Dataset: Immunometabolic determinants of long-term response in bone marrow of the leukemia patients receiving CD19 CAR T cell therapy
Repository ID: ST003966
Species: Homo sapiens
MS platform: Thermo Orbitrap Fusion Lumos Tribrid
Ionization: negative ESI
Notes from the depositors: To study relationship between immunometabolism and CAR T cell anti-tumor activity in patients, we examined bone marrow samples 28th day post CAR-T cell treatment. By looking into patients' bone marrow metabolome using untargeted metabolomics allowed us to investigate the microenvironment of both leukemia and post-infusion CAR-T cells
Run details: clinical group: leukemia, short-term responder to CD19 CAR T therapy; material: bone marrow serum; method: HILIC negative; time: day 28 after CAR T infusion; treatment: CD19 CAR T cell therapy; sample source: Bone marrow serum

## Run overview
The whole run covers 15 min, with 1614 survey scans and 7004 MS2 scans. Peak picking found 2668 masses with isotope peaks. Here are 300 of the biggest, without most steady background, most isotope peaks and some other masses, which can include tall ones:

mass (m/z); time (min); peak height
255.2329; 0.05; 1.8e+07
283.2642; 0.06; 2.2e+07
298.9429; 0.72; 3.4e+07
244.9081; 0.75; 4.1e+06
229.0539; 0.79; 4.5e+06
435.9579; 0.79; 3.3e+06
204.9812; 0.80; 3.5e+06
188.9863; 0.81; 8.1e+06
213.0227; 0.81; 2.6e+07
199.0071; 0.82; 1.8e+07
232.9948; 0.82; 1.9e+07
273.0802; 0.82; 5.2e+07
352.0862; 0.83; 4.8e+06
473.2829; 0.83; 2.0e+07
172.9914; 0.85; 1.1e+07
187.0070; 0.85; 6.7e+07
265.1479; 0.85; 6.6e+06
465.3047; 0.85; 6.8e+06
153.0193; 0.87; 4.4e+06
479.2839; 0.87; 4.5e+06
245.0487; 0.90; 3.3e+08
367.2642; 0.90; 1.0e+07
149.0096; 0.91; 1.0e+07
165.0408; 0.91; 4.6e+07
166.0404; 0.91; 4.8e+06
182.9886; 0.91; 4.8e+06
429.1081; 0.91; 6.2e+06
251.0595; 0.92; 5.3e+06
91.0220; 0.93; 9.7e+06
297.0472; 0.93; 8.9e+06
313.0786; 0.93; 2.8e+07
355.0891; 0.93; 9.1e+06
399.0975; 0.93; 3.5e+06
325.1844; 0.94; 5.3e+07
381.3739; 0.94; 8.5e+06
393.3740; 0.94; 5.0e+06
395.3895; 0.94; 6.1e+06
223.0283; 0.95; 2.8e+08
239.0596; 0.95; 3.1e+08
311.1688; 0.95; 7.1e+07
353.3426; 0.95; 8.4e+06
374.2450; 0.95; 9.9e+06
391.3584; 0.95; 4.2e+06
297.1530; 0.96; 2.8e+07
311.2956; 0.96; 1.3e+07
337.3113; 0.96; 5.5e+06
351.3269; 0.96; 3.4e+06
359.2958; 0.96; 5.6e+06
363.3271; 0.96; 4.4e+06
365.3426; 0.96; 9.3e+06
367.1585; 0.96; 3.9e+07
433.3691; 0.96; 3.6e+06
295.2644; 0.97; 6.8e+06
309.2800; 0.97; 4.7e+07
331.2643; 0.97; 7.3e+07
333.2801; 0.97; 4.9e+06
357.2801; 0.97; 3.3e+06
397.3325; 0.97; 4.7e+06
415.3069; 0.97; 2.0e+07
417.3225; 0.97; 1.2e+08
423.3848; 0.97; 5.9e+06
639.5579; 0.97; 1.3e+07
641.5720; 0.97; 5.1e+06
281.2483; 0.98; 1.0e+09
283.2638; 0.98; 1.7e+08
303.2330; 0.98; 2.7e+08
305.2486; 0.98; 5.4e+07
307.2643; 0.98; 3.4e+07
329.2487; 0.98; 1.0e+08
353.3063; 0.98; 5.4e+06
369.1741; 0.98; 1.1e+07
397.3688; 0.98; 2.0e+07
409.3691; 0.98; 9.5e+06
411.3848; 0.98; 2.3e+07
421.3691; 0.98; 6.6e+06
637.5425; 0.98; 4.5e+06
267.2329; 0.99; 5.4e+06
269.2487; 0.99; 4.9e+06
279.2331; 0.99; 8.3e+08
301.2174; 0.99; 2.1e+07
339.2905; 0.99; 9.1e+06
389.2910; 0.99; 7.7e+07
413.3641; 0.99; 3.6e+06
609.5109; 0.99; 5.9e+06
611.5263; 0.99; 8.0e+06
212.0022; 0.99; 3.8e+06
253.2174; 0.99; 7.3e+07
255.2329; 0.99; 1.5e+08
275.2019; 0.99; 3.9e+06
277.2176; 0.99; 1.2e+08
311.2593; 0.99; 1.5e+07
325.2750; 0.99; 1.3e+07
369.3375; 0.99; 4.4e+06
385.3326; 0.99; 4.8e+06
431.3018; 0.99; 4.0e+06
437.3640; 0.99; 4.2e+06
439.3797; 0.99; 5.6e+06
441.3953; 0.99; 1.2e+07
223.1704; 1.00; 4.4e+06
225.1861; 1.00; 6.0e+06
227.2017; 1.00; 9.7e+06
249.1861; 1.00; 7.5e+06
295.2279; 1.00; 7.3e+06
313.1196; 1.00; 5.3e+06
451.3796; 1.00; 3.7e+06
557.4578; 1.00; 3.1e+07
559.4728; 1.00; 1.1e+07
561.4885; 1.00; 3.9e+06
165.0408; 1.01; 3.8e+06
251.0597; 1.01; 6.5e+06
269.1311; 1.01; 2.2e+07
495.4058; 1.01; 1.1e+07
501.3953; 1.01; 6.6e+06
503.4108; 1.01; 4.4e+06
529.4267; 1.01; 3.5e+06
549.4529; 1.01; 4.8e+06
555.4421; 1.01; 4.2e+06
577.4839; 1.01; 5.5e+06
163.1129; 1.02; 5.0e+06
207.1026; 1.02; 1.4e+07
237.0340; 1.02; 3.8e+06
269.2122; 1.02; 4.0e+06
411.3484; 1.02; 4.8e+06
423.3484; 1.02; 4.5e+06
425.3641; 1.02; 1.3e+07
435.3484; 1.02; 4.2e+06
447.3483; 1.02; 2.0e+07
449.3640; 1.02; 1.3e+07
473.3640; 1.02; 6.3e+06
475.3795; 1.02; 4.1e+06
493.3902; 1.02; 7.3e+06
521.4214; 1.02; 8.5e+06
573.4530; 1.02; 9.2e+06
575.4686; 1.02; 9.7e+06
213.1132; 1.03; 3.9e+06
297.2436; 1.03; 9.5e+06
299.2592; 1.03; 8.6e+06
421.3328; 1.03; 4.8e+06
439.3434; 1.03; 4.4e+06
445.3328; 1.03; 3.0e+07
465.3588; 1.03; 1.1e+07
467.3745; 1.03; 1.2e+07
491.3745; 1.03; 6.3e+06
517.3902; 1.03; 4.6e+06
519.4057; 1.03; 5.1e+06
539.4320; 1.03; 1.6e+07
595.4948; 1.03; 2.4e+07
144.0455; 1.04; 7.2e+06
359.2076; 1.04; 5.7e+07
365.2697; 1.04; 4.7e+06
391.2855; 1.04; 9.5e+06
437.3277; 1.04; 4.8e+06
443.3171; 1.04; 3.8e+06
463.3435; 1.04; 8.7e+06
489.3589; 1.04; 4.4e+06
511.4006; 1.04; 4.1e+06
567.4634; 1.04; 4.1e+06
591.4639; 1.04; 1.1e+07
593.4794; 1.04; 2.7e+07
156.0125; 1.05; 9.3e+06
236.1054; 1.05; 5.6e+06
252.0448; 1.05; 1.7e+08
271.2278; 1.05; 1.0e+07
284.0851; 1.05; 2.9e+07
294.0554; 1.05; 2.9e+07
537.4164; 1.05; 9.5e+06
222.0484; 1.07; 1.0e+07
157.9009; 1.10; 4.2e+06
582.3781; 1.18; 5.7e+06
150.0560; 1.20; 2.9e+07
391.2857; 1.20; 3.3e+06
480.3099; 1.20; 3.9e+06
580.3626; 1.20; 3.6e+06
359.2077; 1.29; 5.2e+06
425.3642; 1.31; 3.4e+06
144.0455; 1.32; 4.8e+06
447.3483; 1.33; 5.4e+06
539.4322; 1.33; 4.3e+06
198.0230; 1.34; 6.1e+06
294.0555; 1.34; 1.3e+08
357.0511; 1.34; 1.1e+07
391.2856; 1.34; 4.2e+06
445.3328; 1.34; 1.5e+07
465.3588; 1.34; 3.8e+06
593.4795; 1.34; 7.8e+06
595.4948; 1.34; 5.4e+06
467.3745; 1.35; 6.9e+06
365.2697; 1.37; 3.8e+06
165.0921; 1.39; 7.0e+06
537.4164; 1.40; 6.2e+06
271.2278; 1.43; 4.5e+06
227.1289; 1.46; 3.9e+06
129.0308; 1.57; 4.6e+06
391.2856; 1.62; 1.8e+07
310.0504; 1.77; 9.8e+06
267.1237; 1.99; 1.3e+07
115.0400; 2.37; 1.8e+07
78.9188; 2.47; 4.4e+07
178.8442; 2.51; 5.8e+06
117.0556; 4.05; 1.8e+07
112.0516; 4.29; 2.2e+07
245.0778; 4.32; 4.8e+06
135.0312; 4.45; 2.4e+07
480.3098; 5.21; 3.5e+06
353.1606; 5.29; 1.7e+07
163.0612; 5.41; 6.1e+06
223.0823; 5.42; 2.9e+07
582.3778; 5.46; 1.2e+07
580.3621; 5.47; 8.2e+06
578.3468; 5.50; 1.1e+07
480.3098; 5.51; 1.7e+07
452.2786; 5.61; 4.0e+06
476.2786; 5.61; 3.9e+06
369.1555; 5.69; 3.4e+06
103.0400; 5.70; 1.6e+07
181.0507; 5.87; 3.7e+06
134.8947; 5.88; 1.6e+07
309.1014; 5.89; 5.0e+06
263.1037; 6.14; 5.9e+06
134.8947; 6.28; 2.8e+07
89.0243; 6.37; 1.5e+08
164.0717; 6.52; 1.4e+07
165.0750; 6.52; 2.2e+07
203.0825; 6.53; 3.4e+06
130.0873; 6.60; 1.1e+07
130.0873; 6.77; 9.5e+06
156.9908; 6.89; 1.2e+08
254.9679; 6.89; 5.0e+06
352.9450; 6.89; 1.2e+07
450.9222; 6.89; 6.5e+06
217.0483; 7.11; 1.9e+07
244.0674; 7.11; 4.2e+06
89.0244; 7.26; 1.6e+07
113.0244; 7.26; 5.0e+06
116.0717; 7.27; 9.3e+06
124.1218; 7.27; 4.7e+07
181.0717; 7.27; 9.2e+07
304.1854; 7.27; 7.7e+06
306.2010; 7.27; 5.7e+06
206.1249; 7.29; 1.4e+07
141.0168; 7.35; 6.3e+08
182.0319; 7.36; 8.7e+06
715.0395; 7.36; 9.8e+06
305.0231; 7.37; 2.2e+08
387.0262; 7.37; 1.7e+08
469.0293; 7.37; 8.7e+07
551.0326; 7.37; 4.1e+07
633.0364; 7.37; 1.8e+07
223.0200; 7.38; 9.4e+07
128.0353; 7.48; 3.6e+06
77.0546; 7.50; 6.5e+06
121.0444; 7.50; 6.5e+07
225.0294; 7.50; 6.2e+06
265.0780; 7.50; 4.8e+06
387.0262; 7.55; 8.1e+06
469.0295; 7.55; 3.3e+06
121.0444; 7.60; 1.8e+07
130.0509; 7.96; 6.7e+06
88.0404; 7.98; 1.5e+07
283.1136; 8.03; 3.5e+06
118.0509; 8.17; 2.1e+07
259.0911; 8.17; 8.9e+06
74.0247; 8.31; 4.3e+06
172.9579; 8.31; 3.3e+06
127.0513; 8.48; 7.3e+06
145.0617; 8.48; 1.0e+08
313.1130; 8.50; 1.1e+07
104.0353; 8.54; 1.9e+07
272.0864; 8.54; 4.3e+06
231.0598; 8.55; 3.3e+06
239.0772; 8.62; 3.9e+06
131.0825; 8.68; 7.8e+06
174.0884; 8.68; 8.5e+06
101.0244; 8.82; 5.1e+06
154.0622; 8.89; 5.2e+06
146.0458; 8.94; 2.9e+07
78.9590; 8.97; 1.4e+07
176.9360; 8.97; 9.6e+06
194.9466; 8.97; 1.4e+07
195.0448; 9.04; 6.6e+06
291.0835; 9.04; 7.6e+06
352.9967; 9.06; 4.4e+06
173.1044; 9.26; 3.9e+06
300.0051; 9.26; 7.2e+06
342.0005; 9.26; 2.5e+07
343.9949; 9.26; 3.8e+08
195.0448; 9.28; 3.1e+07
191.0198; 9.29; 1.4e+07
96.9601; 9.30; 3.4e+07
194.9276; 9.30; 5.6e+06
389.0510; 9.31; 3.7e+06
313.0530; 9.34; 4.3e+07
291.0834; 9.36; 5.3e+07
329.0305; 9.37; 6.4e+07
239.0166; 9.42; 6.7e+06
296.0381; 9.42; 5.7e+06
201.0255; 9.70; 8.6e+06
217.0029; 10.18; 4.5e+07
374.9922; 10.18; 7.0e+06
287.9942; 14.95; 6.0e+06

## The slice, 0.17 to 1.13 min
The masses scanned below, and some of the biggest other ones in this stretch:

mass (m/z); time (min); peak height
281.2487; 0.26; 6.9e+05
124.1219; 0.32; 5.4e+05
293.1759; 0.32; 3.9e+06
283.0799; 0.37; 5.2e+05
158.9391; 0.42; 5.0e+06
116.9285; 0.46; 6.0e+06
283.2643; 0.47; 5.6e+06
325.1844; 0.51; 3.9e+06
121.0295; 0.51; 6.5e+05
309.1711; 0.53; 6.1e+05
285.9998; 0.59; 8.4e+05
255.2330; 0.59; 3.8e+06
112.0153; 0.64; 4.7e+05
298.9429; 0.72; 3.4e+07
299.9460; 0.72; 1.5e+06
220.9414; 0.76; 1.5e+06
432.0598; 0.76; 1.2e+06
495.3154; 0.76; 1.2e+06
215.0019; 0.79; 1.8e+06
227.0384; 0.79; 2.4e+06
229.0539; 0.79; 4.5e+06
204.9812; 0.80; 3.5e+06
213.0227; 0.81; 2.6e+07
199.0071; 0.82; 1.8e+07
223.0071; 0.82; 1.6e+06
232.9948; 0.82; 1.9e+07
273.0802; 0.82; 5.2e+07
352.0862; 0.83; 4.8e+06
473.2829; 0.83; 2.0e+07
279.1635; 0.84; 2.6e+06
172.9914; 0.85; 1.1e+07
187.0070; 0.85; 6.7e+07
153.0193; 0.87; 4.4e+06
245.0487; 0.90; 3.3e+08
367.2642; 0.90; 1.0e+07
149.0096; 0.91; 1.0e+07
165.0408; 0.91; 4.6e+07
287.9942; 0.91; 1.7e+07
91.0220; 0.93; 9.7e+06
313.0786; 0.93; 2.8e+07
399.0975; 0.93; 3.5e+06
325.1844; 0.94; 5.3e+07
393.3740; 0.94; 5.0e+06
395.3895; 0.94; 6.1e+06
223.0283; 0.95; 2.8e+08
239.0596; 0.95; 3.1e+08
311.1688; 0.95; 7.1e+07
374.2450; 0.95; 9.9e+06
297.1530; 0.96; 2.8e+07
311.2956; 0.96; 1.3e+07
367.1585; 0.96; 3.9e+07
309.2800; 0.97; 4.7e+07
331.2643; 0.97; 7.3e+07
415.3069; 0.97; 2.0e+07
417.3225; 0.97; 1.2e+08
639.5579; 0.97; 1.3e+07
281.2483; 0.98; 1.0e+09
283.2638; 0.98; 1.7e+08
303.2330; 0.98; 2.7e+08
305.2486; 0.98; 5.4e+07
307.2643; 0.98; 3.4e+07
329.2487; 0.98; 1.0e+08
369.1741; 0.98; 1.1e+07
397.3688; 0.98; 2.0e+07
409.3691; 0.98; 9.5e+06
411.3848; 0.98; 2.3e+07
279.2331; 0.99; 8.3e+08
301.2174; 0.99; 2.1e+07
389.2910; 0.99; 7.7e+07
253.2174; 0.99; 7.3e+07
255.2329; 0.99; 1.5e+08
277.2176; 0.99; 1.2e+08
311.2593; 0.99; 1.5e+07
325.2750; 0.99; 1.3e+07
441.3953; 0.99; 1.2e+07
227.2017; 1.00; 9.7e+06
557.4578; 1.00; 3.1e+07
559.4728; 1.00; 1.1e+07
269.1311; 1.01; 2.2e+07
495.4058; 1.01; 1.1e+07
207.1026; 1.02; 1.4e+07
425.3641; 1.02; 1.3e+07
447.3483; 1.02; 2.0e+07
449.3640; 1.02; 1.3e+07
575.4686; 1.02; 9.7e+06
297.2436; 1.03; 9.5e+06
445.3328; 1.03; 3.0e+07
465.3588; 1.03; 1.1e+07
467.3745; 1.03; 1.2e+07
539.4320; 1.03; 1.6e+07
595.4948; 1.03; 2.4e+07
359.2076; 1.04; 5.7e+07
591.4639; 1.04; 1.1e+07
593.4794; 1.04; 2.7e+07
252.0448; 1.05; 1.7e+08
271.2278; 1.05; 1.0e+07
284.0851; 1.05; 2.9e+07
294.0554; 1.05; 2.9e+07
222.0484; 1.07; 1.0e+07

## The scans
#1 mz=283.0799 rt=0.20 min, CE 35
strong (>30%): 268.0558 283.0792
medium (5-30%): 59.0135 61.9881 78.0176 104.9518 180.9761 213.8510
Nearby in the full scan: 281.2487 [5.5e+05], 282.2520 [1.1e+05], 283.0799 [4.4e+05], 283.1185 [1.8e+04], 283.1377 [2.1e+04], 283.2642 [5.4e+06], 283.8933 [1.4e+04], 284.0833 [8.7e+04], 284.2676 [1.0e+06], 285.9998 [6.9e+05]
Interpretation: Ion formula probably C17H15O2S-. A better scan would help confirm this. The spectrum may be mixed.

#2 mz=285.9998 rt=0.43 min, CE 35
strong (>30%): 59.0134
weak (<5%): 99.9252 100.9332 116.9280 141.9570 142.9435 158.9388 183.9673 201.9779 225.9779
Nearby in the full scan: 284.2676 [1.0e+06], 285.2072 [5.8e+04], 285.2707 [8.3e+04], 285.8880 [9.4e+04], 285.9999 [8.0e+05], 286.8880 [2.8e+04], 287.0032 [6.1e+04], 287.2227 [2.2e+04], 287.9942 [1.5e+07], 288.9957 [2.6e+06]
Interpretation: By mass alone: 59.0134 C2H3O2-. Ranked ion formulas (unconfirmed): C5H10N3O7P2- 0.14; C7H10Cl2N3O5- 0.11.

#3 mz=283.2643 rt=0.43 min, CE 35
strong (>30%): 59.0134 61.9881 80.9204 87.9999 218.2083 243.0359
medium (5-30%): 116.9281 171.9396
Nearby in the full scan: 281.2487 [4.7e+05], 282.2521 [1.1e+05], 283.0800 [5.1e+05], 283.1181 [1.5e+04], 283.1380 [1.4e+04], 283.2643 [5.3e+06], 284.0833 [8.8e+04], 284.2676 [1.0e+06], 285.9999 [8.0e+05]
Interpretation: The ion is C18H35O2-. Much of the strong signal is not assigned to this ion.

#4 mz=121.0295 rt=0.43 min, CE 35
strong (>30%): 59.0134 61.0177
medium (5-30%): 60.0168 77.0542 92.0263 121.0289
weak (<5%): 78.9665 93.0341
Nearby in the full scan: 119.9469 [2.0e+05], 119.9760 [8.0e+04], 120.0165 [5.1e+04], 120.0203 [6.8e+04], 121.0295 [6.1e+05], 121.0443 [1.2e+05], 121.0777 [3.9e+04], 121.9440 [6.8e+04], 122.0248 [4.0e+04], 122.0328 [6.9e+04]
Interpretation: Likely formula C7H6O2 ([M-H]-, ion C7H5O2-).

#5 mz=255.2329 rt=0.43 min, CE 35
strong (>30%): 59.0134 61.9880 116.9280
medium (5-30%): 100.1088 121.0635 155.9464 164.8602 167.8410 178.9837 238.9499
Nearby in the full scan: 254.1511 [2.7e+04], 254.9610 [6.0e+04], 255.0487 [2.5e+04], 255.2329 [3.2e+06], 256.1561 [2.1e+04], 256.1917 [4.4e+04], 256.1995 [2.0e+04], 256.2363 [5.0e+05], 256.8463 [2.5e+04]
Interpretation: Ion formula probably C16H31O2-. Much of the strong signal is not assigned to this ion.

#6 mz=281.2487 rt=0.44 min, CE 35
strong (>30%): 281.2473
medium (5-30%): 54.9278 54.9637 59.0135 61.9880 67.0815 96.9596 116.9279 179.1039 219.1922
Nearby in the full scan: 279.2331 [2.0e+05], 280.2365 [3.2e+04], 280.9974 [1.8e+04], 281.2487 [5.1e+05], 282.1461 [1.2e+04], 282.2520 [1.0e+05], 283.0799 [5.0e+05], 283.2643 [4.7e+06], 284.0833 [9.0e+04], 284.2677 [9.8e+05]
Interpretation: Ion formula probably C18H33O2-. A better scan would help confirm this.

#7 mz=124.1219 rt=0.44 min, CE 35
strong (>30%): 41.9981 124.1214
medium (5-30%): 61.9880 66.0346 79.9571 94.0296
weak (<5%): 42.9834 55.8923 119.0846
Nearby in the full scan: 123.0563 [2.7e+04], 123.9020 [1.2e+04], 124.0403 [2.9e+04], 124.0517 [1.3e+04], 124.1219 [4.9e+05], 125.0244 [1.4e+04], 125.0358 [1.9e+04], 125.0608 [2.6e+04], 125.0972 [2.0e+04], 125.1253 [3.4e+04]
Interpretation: No annotation.

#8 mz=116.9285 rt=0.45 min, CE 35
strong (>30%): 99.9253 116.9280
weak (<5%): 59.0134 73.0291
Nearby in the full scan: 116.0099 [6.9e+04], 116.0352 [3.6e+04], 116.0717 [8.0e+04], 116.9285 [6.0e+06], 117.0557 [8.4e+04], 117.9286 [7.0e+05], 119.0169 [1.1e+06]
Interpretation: Likely inorganic or metal-containing ion. A better scan would help confirm this.

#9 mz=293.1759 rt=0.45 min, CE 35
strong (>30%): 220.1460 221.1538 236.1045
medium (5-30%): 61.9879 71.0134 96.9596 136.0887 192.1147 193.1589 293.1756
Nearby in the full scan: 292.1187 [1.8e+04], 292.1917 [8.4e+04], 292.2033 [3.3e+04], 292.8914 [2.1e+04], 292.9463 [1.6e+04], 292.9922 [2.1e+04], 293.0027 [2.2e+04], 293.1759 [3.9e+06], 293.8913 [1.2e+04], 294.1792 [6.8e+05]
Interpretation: [M-H]- of C17H26O4; probably CC(C)(C)C1=CC(O)(CCC(=O)O)C=C(C(C)(C)C)C1=O or a near isomer. Likely class: Prenol lipids.
Structure candidates for C17H26O4 [M-H]-, most likely first:
  CC(C)(C)C1=CC(O)(CCC(=O)O)C=C(C(C)(C)C)C1=O (0.48)
  other (0.52)
Peak assignments:
  71.0134: C3H3O2-
  136.0887: C9H12O-•
  192.1147: C12H16O2-•
  193.1589: C13H21O-
  220.1460: C14H20O2-•
  221.1538: C14H21O2- (loss of C3H4O2)
  236.1045: C13H16O4-•
  293.1756: C17H25O4- precursor

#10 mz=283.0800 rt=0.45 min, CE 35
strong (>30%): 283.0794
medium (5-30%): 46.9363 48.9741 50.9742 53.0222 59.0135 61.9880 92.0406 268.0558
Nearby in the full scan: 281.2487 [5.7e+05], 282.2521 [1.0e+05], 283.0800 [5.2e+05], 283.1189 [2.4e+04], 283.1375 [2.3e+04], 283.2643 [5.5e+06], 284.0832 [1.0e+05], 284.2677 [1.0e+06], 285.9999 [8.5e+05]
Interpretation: Ion formula probably C17H15O2S-. A better scan would help confirm this. The spectrum may be mixed.

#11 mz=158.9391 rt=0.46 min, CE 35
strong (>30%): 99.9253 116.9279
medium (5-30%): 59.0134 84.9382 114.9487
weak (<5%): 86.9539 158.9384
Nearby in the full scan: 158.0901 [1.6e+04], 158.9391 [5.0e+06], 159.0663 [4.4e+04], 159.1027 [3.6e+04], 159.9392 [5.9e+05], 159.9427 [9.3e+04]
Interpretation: Likely inorganic or metal-containing ion.

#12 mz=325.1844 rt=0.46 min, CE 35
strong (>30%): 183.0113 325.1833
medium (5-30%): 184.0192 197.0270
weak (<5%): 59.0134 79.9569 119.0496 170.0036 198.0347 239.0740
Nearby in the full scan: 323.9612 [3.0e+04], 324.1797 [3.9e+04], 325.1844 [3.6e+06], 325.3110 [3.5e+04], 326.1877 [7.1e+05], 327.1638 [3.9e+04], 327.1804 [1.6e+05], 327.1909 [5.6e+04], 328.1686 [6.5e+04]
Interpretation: [M-H]- of C18H30O3S; a weak lead is 4-dodecan-6-ylbenzenesulfonic acid, CCCCCCC(CCCCC)c1ccc(S(=O)(=O)O)cc1 or something close to it. Likely class: Benzene and substituted derivatives.
Peak assignments:
  183.0113: C8H7O3S-
  184.0192: C8H8O3S-•
  197.0270: C9H9O3S-
  325.1833: C18H29O3S- precursor

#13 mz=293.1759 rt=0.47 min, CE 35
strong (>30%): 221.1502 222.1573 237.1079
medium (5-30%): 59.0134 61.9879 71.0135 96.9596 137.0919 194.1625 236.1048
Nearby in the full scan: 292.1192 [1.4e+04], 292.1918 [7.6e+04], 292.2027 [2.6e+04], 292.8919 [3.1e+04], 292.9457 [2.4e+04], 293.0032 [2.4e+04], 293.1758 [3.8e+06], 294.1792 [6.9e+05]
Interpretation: Ion formula probably C17H25O4-. Much of the strong signal is not assigned to this ion.

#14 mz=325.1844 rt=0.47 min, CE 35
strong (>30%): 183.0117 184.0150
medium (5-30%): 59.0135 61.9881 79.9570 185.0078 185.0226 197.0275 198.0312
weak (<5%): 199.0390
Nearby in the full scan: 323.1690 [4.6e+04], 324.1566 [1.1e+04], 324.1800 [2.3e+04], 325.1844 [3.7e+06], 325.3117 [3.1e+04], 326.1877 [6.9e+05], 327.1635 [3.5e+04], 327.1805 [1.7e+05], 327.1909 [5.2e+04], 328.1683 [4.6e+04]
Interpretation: Likely formula C18H30O3S ([M-H]-, ion C18H29O3S-). Likely class: Benzene and substituted derivatives. A better scan would help confirm this.
Structure candidates for C18H30O3S [M-H]-, most likely first:
  4-dodecan-3-ylbenzenesulfonic acid, CCCCCCCCCC(CC)c1ccc(S(=O)(=O)O)cc1 (0.07)
  Dodecylbenzenesulfonic acid, CCCCCCCCCCCCc1ccc(S(=O)(=O)O)cc1 (0.06)
  4-dodecan-2-ylbenzenesulfonic acid, CCCCCCCCCCC(C)c1ccc(S(=O)(=O)O)cc1 (0.05)
  other (0.82)
Peak assignments:
  59.0135: C2H3O2-
  183.0117: C8H7O3S-
  197.0275: C9H9O3S-

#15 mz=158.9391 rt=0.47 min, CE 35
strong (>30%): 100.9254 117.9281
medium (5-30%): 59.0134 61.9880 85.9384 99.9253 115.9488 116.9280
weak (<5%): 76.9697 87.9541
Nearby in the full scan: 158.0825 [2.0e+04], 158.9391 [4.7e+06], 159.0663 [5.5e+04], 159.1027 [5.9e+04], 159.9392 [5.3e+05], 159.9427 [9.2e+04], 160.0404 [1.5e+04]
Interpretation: Likely inorganic or metal-containing ion.

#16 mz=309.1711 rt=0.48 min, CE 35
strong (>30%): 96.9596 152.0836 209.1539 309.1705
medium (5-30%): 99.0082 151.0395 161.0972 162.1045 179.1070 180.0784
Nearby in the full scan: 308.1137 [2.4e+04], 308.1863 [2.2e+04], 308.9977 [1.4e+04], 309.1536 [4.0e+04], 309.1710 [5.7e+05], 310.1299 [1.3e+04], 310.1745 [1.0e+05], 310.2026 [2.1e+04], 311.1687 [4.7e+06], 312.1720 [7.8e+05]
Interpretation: Ion formula probably C17H25O5-.
Peak assignments:
  99.0082: C4H3O3-
  151.0395: C8H7O3-
  152.0836: C9H12O2-•
  161.0972: C11H13O-
  162.1045: C11H14O-•
  179.1070: C11H15O2-
  209.1539: C13H21O2-
  309.1705: C17H25O5- precursor

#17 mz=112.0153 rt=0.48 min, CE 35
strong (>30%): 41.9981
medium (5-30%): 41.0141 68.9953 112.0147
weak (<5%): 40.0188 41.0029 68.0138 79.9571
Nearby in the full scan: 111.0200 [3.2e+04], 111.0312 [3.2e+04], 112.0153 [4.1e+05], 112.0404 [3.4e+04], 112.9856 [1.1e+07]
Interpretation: Tentatively 2H-1,2,4-triazine-3,5-dione, O=c1cn[nH]c(=O)[nH]1 (C3H3N3O2, [M-H]-). Likely class: Diazines.
Structure candidates for C3H3N3O2 [M-H]-, most likely first:
  2H-1,2,4-triazine-3,5-dione, O=c1cn[nH]c(=O)[nH]1 (0.69)
  2-amino-1H-imidazole-4,5-dione, NC1=NC(=O)C(=O)N1 (0.05)
  other (0.26)
Peak assignments:
  40.0188: C2H2N- (loss of CN2O2)
  41.9981: CNO- (loss of C2H2N2O)
  112.0147: C3H2N3O2- precursor

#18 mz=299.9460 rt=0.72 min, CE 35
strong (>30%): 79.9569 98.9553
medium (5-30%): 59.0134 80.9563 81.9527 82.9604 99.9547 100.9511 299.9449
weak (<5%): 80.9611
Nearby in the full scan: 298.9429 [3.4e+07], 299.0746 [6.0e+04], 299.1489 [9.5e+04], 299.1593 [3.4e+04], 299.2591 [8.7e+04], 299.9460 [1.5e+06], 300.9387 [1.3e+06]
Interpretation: Likely inorganic or metal-containing ion.

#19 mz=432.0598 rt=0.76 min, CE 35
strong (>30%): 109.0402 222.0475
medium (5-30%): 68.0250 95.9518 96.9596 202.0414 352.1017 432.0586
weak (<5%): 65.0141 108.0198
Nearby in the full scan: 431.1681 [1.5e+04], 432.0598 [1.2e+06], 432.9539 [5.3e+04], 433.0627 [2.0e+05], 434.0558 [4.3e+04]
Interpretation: By mass alone: 109.0402 C5H5N2O-, 68.0250 C2H2N3-.

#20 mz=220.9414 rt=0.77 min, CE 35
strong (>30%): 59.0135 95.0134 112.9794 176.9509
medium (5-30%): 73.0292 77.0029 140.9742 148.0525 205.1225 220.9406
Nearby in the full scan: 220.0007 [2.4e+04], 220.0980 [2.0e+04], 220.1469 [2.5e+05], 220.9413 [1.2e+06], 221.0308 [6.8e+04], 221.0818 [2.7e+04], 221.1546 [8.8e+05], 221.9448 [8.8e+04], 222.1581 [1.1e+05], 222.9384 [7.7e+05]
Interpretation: Likely formula C7H4Cl2O4 ([M-H]-, ion C7H3Cl2O4-). Likely class: Benzene and substituted derivatives.
Structure candidates for C7H4Cl2O4 [M-H]-, most likely first:
  3,5-dichloro-2,6-dihydroxybenzoic acid, O=C(O)c1c(O)c(Cl)cc(Cl)c1O (0.20)
  3,5-dichloro-2,4-dihydroxybenzoic acid, O=C(O)c1cc(Cl)c(O)c(Cl)c1O (0.07)
  3,4-dichloro-2,5-dihydroxybenzoic acid, O=C(O)c1cc(O)c(Cl)c(Cl)c1O (0.04)
  other (0.69)
Peak assignments:
  95.0134: C5H3O2-
  112.9794: C5H2ClO-
  176.9509: C6H3Cl2O2- (loss of CO2)
  220.9406: C7H3Cl2O4- precursor

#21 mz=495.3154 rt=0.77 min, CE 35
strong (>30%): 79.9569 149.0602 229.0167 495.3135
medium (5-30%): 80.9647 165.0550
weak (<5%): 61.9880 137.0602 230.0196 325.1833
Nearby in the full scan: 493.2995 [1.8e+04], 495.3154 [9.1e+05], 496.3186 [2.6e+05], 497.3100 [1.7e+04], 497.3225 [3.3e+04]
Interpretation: Likely formula C28H48O5S ([M-H]-, ion C28H47O5S-). Likely class: Prenol lipids.
Peak assignments:
  80.9647: HO3S-
  149.0602: C9H9O2-
  165.0550: C9H9O3-
  229.0167: C9H9O5S-
  495.3135: C28H47O5S- precursor

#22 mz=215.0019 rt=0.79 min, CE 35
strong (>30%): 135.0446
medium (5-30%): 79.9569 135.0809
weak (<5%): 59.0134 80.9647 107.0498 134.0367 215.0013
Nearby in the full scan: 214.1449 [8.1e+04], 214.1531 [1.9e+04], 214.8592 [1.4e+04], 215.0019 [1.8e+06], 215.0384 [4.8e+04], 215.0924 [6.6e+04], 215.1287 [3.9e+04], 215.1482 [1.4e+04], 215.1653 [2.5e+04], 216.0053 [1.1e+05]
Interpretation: Likely formula C8H8O5S ([M-H]-, ion C8H7O5S-). Likely class: Organic sulfuric acids and derivatives.
Structure candidates for C8H8O5S [M-H]-, most likely first:
  (5-ethenyl-2-hydroxyphenyl)oxidanesulfonic acid, C=Cc1ccc(O)c(OS(=O)(=O)O)c1 (0.16)
  (4-ethenyl-2-hydroxyphenyl) hydrogen sulfate, C=Cc1ccc(OS(=O)(=O)O)c(O)c1 (in silico) (0.04)
  other (0.80)
Peak assignments:
  135.0446: C8H7O2- (loss of SO3)
  215.0013: C8H7O5S- precursor

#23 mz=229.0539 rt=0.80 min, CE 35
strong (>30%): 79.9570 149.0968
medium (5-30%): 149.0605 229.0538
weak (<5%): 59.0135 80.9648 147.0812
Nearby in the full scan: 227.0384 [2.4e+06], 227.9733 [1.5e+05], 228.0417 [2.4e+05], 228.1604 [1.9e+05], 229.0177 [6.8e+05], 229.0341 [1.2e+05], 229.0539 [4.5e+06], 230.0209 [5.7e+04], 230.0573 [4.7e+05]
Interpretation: Likely formula C10H14O4S ([M-H]-, ion C10H13O4S-). Likely class: Organic sulfuric acids and derivatives.
Structure candidates for C10H14O4S [M-H]-, most likely first:
  thymol sulfate, Cc1ccc(C(C)C)c(OS(=O)(=O)O)c1 (0.10)
  (2-methyl-5-propan-2-ylphenyl) hydrogen sulfate, Cc1ccc(C(C)C)cc1OS(=O)(=O)O (0.09)
  other (0.81)
Peak assignments:
  149.0605: C9H9O2- (loss of CH4O2S)
  149.0968: C10H13O- (loss of SO3)
  229.0538: C10H13O4S- precursor

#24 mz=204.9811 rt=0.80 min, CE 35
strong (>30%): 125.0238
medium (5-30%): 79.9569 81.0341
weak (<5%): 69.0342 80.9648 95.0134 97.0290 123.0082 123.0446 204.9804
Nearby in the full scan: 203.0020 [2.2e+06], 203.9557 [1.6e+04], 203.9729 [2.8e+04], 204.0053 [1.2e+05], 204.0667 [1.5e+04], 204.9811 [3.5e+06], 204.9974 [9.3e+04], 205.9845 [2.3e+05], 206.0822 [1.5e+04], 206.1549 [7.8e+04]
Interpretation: Likely formula C6H6O6S ([M-H]-, ion C6H5O6S-). Likely class: Organic sulfuric acids and derivatives.
Structure candidates for C6H6O6S [M-H]-, most likely first:
  Pyrogallol-2-O-sulfate, O=S(=O)(O)Oc1c(O)cccc1O (0.06)
  4-hydroxycatechol sulfate, O=S(=O)(O)Oc1cc(O)ccc1O (0.06)
  Pyrogallol-1-O-sulphate, O=S(=O)(O)Oc1cccc(O)c1O (0.04)
  (3,4-dihydroxyphenyl) hydrogen sulfate, O=S(=O)(O)Oc1ccc(O)c(O)c1 (in silico) (0.04)
  other (0.80)
Peak assignments:
  81.0341: C5H5O-
  125.0238: C6H5O3- (loss of SO3)
  204.9804: C6H5O6S- precursor

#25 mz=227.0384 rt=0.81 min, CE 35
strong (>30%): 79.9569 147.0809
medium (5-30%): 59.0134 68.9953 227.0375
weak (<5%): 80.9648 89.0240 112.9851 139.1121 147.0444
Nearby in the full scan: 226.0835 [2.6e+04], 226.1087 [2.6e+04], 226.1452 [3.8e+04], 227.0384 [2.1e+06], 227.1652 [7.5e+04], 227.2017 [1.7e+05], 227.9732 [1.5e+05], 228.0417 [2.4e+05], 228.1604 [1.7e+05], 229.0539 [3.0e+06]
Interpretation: Likely formula C10H12O4S ([M-H]-, ion C10H11O4S-). Likely class: Organic sulfuric acids and derivatives.
Peak assignments:
  59.0134: C2H3O2-
  147.0809: C10H11O- (loss of SO3)
  227.0375: C10H11O4S- precursor

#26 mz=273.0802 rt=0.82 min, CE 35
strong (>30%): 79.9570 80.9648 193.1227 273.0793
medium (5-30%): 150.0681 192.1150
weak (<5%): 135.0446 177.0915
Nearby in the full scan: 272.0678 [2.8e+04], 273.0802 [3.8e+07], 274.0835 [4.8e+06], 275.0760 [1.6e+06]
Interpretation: Likely formula C12H18O5S ([M-H]-, ion C12H17O5S-). Likely class: Organic sulfuric acids and derivatives.
Structure candidates for C12H18O5S [M-H]-, most likely first:
  [4-hydroxy-3,5-di(propan-2-yl)phenyl] hydrogen sulfate, CC(C)c1cc(OS(=O)(=O)O)cc(C(C)C)c1O (0.09)
  CC(C)c1cc(OS(=O)(=O)O)c(C(C)C)cc1O (in silico) (0.05)
  CC(C)c1cc(O)cc(C(C)C)c1OS(=O)(=O)O (in silico) (0.03)
  other (0.83)
Peak assignments:
  80.9648: HO3S-
  150.0681: C9H10O2-•
  192.1150: C12H16O2-•
  193.1227: C12H17O2- (loss of SO3)
  273.0793: C12H17O5S- precursor

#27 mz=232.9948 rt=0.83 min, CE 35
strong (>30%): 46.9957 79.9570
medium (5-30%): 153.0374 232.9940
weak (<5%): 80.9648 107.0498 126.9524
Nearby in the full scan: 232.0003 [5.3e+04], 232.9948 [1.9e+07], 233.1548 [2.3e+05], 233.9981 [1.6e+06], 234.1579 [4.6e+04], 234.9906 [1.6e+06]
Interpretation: Likely formula C8H10O4S2 ([M-H]-, ion C8H9O4S2-). Likely class: Organic sulfuric acids and derivatives.
Structure candidates for C8H10O4S2 [M-H]-, most likely first:
  CSCc1ccc(OS(=O)(=O)O)cc1 (in silico) (0.06)
  CSCc1ccccc1OS(=O)(=O)O (in silico) (0.06)
  other (0.88)
Peak assignments:
  46.9957: CH3S-
  80.9648: HO3S-
  153.0374: C8H9OS- (loss of SO3)
  232.9940: C8H9O4S2- precursor

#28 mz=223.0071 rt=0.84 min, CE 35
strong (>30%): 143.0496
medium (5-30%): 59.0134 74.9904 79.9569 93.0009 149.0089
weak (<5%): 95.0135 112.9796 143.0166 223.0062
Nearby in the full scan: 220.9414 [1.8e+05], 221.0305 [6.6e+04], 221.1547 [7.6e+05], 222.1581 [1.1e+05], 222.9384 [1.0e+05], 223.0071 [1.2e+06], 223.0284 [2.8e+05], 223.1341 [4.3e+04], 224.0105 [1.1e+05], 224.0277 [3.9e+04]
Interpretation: Likely formula C10H8O4S ([M-H]-, ion C10H7O4S-). Likely class: Naphthalenes.
Structure candidates for C10H8O4S [M-H]-, most likely first:
  2-naphthyl sulfate, O=S(=O)(O)Oc1ccc2ccccc2c1 (0.10)
  naphthalen-1-yl hydrogen sulfate, O=S(=O)(O)Oc1cccc2ccccc12 (0.07)
  other (0.83)
Peak assignments:
  59.0134: C2H3O2-
  74.9904: C2H3OS-
  143.0496: C10H7O- (loss of SO3)
  223.0062: C10H7O4S- precursor

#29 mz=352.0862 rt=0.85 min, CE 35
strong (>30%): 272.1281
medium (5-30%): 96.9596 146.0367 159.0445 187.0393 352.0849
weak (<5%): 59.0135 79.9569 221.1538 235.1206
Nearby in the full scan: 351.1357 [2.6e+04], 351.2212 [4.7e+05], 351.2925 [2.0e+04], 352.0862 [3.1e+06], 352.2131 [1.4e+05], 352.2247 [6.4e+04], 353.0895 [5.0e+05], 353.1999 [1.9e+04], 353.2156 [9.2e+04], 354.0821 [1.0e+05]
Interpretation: Likely formula C16H19NO6S ([M-H]-, ion C16H18NO6S-).
Peak assignments:
  59.0135: C2H3O2-
  96.9596: HO4S-
  146.0367: C9H6O2-•
  159.0445: C10H7O2-
  187.0393: C11H7O3-
  272.1281: C16H18NO3- (loss of SO3)
  352.0849: C16H18NO6S- precursor

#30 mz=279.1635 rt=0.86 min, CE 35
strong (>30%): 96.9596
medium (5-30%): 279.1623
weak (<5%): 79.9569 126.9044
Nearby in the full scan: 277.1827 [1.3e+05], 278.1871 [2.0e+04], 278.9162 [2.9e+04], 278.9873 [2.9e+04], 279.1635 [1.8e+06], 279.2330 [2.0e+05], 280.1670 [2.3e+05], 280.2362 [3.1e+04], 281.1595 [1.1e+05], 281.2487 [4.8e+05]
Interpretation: Likely formula C13H28O4S ([M-H]-, ion C13H27O4S-). Likely class: Organic sulfuric acids and derivatives.
Structure candidates for C13H28O4S [M-H]-, most likely first:
  tridecyl hydrogen sulfate, CCCCCCCCCCCCCOS(=O)(=O)O (0.28)
  10-methyldodecyl hydrogen sulfate, CCC(C)CCCCCCCCCOS(=O)(=O)O (0.05)
  4-methyldodecyl hydrogen sulfate, CCCCCCCCC(C)CCCOS(=O)(=O)O (0.04)
  tridecan-2-yl hydrogen sulfate, CCCCCCCCCCCC(C)OS(=O)(=O)O (0.04)
  2-methyldodecyl hydrogen sulfate, CCCCCCCCCCC(C)COS(=O)(=O)O (0.04)
  other (0.55)
Peak assignments:
  96.9596: HO4S-
  279.1623: C13H27O4S- precursor

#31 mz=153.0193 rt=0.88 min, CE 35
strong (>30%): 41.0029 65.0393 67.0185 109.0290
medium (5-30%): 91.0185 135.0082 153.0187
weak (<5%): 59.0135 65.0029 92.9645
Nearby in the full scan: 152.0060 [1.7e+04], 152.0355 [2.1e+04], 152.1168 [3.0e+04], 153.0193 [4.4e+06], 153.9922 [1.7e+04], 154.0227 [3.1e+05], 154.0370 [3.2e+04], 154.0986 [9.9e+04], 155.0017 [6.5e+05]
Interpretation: The ion is C7H5O4-. Likely class: Benzene and substituted derivatives. Possibly formed in the source.
Peak assignments:
  41.0029: C2HO-
  65.0393: C5H5- (loss of C2O4)
  67.0185: C4H3O- (loss of C3H2O3)
  109.0290: C6H5O2- (loss of CO2)
  153.0187: C7H5O4- precursor

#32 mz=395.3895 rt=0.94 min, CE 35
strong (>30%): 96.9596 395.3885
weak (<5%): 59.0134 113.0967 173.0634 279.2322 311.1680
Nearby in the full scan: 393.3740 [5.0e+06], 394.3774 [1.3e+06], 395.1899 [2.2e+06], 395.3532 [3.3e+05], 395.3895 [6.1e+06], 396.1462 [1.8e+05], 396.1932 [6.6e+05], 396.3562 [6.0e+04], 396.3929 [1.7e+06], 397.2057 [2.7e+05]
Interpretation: Ion formula probably C26H51O2-. Another ion of the same compound would help confirm this. Much of the strong signal is not assigned to this ion.

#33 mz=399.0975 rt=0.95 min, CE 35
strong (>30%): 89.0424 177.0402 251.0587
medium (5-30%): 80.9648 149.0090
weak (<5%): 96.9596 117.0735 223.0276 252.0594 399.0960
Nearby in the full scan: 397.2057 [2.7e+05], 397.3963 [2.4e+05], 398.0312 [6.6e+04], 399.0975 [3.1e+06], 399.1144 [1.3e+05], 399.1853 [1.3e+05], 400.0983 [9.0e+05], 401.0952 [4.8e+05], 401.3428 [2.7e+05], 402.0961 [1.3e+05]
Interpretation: Ranked ion formulas (unconfirmed): C15H19N4O7S- 0.12.

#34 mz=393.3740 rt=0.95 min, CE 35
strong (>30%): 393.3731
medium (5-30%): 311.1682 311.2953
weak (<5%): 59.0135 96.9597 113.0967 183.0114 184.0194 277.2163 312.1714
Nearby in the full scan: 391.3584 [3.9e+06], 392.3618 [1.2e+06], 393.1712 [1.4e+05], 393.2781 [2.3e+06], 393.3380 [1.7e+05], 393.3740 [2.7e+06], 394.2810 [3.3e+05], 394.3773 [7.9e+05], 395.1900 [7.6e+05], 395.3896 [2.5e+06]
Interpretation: The ion is C26H49O2-. Another ion of the same compound would help confirm this.

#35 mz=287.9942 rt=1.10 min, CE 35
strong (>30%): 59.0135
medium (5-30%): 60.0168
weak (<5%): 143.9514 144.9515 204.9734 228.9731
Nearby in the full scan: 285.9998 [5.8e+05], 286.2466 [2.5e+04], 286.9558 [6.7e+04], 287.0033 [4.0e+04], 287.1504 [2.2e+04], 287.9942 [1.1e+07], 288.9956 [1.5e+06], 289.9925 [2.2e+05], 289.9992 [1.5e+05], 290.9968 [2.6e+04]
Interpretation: By mass alone: 59.0135 C2H3O2-. Ranked ion formulas (unconfirmed): C8H8N3O5P2- 0.19.

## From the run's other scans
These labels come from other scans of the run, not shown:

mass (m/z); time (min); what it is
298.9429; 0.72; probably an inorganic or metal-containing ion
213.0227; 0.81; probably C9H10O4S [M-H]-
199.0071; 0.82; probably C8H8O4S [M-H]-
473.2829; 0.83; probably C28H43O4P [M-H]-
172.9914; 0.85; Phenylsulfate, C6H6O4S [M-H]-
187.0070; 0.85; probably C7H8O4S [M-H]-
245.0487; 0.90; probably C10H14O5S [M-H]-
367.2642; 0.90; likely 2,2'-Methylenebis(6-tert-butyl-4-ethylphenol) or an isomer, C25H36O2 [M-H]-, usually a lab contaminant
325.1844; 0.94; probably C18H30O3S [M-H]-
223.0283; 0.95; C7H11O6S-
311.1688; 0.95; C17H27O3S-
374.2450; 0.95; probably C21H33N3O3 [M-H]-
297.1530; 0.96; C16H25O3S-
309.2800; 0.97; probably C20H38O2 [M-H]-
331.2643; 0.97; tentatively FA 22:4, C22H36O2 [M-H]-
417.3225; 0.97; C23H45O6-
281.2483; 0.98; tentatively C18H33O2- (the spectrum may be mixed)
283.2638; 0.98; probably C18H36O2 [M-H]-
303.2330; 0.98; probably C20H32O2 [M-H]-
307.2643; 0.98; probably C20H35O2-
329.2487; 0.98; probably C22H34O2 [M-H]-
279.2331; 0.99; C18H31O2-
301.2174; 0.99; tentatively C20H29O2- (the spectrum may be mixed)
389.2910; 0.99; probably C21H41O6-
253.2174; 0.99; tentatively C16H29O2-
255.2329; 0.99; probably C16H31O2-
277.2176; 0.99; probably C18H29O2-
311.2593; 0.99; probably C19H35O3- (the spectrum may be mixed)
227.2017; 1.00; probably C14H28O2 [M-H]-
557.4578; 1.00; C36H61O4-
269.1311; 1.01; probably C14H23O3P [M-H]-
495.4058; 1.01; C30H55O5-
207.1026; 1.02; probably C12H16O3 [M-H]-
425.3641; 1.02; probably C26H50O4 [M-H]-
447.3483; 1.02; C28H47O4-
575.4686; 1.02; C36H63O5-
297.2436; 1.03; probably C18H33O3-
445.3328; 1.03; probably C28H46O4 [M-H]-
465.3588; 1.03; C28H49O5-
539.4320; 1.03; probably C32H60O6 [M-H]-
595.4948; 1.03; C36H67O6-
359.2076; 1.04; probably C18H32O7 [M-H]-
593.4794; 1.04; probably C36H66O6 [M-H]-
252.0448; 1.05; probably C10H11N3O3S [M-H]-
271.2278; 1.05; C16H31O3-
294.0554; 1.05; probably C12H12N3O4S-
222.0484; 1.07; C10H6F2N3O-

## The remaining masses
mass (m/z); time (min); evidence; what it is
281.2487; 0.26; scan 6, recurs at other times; tentatively C18H33O2- (perhaps background, or a peak's tail)
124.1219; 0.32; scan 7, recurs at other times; unassigned (perhaps background, or a peak's tail)
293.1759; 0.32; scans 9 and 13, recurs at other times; likely CC(C)(C)C1=CC(O)(CCC(=O)O)C=C(C(C)(C)C)C1=O or an isomer, C17H26O4 [M-H]-, usually a lab contaminant (perhaps background, or a peak's tail)
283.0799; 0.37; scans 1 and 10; tentatively C17H15O2S- (the spectrum may be mixed)
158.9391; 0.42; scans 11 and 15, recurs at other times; probably an inorganic or metal-containing ion (perhaps background, or a peak's tail)
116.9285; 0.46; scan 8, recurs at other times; probably an inorganic or metal-containing ion (perhaps background, or a peak's tail)
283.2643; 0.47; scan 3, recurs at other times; probably C18H35O2- (the spectrum may be mixed) (perhaps background, or a peak's tail)
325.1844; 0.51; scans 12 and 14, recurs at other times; tentatively 4-dodecan-6-ylbenzenesulfonic acid or an isomer, C18H30O3S [M-H]-, usually a lab contaminant (perhaps background, or a peak's tail)
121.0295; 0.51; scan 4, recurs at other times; probably C7H6O2 [M-H]- (perhaps background, or a peak's tail)
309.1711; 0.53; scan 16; tentatively C17H25O5-
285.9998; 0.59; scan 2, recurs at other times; unassigned (perhaps background, or a peak's tail)
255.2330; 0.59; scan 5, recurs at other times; tentatively C16H31O2- (the spectrum may be mixed) (perhaps background, or a peak's tail)
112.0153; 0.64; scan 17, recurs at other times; tentatively 2H-1,2,4-triazine-3,5-dione, C3H3N3O2 [M-H]- (perhaps background, or a peak's tail)
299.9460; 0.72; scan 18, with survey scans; probably an isotope peak of 298.9429
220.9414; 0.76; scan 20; probably C7H4Cl2O4 [M-H]-
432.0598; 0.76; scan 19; unassigned
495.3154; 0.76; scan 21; probably C28H48O5S [M-H]-
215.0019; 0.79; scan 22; probably C8H8O5S [M-H]-
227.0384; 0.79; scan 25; probably C10H12O4S [M-H]-
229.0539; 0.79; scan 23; probably C10H14O4S [M-H]-
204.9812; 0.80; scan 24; probably C6H6O6S [M-H]-
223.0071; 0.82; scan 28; probably C10H8O4S [M-H]-
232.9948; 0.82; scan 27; probably C8H10O4S2 [M-H]-
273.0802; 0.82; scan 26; probably C12H18O5S [M-H]-
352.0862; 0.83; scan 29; probably C16H19NO6S [M-H]-
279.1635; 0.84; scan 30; probably C13H28O4S [M-H]-
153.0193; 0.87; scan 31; C7H5O4-
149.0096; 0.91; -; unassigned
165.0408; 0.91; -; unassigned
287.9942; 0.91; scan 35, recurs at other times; unassigned (perhaps background, or a peak's tail)
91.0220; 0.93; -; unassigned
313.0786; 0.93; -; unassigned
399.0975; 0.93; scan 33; unassigned
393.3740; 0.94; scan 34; probably C26H49O2-
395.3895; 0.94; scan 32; tentatively C26H51O2- (the spectrum may be mixed)
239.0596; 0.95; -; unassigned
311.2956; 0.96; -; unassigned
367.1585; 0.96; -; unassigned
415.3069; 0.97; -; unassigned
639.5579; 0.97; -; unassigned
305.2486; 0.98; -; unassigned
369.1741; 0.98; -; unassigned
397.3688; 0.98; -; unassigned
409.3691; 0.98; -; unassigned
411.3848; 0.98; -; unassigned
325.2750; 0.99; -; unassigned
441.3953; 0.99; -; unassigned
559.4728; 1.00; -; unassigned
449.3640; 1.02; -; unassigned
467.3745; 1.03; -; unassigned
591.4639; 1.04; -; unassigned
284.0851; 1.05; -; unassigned